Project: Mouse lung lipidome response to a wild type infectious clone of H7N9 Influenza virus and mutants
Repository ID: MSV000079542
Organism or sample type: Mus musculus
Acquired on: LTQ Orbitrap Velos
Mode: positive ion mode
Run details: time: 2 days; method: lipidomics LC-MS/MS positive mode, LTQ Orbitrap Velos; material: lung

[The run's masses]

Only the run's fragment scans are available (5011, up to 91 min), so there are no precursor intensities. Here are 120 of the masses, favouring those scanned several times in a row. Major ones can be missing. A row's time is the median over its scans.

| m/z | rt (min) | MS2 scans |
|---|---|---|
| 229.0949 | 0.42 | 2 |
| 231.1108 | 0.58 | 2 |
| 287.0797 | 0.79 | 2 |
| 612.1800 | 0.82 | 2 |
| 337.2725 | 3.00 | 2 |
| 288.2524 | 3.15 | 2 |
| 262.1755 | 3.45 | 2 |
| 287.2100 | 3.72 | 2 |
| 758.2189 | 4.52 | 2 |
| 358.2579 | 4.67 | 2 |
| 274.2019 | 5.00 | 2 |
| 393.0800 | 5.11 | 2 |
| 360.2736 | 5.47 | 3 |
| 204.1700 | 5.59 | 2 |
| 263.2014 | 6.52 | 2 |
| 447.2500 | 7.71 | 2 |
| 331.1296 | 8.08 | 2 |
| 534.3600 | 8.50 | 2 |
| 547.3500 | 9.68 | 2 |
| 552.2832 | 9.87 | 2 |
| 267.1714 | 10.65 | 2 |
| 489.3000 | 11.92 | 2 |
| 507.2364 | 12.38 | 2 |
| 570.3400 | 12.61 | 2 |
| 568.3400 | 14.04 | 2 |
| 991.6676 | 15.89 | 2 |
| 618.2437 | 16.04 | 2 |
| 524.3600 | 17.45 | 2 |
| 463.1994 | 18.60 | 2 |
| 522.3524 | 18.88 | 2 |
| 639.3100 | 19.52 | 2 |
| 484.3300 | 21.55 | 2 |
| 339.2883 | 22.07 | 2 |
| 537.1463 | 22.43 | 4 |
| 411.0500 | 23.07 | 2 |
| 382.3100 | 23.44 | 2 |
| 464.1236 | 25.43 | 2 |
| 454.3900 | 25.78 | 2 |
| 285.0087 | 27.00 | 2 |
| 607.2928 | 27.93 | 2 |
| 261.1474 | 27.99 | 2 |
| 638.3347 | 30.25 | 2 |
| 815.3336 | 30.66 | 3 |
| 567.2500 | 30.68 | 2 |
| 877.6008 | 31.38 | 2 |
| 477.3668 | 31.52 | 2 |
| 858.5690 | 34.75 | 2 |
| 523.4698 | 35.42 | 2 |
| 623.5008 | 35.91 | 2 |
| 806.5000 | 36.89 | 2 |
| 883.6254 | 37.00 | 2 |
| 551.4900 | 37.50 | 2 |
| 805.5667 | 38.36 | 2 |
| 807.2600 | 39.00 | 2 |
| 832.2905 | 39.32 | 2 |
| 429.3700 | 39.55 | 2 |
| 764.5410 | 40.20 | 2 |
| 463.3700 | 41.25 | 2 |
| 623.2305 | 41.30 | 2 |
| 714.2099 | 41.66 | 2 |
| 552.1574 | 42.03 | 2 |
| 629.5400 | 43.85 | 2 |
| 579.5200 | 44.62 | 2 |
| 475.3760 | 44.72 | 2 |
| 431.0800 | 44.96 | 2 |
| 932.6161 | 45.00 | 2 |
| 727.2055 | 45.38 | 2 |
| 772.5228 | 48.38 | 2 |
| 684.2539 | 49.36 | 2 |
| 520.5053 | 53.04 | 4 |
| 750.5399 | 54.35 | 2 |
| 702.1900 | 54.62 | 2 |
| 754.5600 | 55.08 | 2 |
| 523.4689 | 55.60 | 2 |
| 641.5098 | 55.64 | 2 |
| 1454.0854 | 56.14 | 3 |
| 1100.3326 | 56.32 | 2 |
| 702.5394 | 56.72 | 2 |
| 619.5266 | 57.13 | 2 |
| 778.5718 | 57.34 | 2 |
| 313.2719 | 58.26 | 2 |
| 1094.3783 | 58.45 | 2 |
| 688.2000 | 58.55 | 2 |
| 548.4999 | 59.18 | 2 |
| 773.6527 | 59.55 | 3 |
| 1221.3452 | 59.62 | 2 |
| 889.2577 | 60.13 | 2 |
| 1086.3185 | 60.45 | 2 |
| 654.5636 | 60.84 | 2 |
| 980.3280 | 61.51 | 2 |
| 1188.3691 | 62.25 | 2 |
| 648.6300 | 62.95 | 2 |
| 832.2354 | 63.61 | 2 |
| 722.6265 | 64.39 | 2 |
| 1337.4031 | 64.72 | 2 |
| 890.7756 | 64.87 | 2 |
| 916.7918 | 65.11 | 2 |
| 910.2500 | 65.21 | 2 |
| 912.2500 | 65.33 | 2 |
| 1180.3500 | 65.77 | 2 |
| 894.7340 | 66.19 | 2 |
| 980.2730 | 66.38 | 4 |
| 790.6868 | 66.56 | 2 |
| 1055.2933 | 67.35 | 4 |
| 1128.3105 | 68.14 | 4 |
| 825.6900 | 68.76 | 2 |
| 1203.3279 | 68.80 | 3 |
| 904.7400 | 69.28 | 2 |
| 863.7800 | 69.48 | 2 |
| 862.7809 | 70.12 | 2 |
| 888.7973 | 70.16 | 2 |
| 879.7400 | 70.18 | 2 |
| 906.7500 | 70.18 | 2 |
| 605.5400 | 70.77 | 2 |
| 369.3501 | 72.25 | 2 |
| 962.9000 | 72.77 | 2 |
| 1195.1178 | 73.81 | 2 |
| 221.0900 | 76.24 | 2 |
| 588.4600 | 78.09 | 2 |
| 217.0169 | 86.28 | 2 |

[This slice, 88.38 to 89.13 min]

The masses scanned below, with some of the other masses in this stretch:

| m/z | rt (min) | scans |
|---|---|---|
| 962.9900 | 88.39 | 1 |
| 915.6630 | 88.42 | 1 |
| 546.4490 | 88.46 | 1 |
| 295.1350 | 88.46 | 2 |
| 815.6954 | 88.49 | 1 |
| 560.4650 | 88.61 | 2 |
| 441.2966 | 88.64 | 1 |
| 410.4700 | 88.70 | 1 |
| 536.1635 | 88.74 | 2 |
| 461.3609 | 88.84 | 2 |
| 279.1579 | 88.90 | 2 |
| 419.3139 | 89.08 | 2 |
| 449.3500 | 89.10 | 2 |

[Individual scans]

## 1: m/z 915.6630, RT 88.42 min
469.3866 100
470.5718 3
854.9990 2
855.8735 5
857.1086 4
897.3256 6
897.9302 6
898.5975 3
Best ion formula, uncertain: C56H92NaO8+. Estimated probability 0.52.

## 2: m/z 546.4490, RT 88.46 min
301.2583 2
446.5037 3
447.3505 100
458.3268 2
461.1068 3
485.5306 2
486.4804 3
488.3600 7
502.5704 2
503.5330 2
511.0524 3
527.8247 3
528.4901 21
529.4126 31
Best ion formula, uncertain: C34H60NO4+.

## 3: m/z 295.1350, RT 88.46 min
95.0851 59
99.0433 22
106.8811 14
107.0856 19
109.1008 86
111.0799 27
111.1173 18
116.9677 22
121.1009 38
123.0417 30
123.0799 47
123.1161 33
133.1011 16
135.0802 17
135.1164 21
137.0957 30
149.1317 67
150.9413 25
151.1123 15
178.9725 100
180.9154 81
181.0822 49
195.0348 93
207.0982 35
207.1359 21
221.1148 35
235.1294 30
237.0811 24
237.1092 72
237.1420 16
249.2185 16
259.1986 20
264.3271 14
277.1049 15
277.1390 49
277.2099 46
Likely siloxane background ion. A better scan would help confirm this. Estimated probability 0.93.

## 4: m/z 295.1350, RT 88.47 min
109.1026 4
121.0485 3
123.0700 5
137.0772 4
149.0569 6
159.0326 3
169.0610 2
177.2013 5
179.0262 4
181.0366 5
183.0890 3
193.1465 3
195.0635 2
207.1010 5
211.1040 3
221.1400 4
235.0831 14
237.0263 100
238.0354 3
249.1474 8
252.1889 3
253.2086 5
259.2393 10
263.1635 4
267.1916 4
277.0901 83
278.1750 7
Likely siloxane background ion. A better scan would help confirm this. Estimated probability 0.93.

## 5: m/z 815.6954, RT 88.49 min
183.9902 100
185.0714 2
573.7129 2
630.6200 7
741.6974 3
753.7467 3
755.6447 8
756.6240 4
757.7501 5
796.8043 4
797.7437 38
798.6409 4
Best ion formula, uncertain: C47H96N2O6P+. A better scan would help confirm this.

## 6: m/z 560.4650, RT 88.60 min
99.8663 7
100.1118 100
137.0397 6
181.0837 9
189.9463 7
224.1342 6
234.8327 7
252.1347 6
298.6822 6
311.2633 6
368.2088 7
Best ion formula, uncertain: C35H62NO4+. Estimated probability 0.66.
Assigned peaks:
- 100.1118 C6H14N+

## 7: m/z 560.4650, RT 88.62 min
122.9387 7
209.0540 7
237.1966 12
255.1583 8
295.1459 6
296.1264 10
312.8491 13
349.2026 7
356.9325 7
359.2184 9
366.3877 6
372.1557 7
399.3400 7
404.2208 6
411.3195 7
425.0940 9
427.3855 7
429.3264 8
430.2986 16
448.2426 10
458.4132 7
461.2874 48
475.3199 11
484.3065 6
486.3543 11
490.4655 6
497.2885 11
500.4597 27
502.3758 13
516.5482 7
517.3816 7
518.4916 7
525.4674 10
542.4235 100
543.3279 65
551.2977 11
Best ion formula, uncertain: C35H62NO4+. A better scan would help confirm this. Much of the strong signal is not assigned to this ion.

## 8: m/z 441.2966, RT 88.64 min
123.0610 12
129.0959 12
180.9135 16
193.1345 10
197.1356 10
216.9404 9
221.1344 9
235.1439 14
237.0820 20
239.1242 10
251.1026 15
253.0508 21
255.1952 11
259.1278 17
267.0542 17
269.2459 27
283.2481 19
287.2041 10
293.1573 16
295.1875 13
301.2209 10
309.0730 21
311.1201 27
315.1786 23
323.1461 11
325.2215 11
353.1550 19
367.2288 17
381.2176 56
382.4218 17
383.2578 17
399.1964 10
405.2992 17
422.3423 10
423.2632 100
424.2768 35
Best ion formula, uncertain: C26H42NaO4+. A better scan would help confirm this.

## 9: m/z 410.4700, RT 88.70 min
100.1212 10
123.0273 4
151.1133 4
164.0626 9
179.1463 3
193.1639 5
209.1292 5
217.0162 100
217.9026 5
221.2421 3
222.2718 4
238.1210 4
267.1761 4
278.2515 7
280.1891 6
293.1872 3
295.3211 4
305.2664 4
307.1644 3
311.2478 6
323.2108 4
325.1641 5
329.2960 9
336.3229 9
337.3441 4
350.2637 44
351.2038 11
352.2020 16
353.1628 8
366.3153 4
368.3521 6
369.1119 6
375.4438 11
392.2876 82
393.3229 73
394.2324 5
Best ion formula, uncertain: C28H60N+. Much of the strong signal is not assigned to this ion.

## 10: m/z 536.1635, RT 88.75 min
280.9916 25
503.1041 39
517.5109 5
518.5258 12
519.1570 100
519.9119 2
Likely siloxane background ion. A better scan would help confirm this. Estimated probability 0.93.

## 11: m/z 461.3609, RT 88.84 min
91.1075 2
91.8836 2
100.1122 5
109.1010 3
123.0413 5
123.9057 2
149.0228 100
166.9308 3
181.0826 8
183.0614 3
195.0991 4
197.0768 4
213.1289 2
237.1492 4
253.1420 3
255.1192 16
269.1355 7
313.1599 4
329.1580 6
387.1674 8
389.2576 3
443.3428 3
Likely formula C29H48O4 ([M+H]+, ion C29H49O4+). Estimated probability 0.77. Likely class: Benzene and substituted derivatives.
Assigned peaks:
- 149.0228 C8H5O3+
Possible structures for C29H48O4 [M+H]+ (probability):
- 1-O-decyl 2-O-undecyl benzene-1,2-dicarboxylate, CCCCCCCCCCCOC(=O)c1ccccc1C(=O)OCCCCCCCCCC 20%
- 2-henicosoxycarbonylbenzoic acid, CCCCCCCCCCCCCCCCCCCCCOC(=O)c1ccccc1C(=O)O 7%
- something else 73%

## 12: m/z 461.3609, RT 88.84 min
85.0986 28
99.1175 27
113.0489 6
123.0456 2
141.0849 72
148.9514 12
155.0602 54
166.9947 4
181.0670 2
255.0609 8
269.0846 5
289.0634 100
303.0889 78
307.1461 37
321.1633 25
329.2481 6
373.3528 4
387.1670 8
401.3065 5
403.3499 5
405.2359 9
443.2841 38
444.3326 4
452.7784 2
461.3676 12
Best ion formula, uncertain: C29H49O4+. A better scan would help confirm this. Much of the strong signal is not assigned to this ion.

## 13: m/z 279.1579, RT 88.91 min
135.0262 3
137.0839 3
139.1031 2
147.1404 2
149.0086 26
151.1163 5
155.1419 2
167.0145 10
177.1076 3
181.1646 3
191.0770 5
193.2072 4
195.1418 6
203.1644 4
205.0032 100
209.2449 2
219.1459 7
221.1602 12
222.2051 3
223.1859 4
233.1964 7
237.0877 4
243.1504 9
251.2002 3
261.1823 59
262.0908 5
The ion is C16H23O4+. A better scan would help confirm this. Much of the strong signal is not assigned to this ion.

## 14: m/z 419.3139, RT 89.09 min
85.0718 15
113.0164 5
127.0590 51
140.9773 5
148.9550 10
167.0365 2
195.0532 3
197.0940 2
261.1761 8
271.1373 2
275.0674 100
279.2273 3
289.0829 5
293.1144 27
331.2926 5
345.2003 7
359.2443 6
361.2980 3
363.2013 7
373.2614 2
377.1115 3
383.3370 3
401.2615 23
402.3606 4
The ion is C26H43O4+. A better scan would help confirm this. Much of the strong signal is not assigned to this ion.

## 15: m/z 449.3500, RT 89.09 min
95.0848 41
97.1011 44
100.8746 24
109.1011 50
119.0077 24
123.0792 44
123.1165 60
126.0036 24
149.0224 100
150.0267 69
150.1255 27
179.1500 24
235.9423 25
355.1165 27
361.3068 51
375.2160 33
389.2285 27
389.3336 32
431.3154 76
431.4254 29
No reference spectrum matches. No formula scored well. Fragments with one fitting formula: 123.1165 C9H15+, 109.1011 C8H13+, 97.1011 C7H13+, 95.0848 C7H11+.

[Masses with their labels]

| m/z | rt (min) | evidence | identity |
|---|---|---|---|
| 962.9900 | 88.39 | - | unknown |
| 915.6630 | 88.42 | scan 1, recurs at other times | tentatively C56H92NaO8+ (perhaps background, or a peak's tail) |
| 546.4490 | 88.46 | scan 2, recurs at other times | tentatively C34H60NO4+ (perhaps background, or a peak's tail) |
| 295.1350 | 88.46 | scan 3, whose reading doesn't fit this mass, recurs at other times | unknown (perhaps background, or a peak's tail) |
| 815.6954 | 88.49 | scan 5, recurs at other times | tentatively C47H96N2O6P+ (perhaps background, or a peak's tail) |
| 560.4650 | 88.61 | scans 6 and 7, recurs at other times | tentatively C35H62NO4+ (perhaps background, or a peak's tail) |
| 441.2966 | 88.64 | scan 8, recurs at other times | tentatively C26H42NaO4+ (perhaps background, or a peak's tail) |
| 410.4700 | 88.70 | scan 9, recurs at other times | tentatively C28H60N+ (the spectrum may be mixed) (perhaps background, or a peak's tail) |
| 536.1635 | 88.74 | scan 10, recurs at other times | probably a siloxane background ion (perhaps background, or a peak's tail) |
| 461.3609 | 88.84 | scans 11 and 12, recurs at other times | probably C29H48O4 [M+H]+ (perhaps background, or a peak's tail) |
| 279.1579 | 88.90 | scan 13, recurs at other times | probably C16H23O4+ (the spectrum may be mixed) (perhaps background, or a peak's tail) |
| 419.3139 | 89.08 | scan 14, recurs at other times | probably C26H43O4+ (the spectrum may be mixed) (perhaps background, or a peak's tail) |
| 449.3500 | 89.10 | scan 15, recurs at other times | unknown (perhaps background, or a peak's tail) |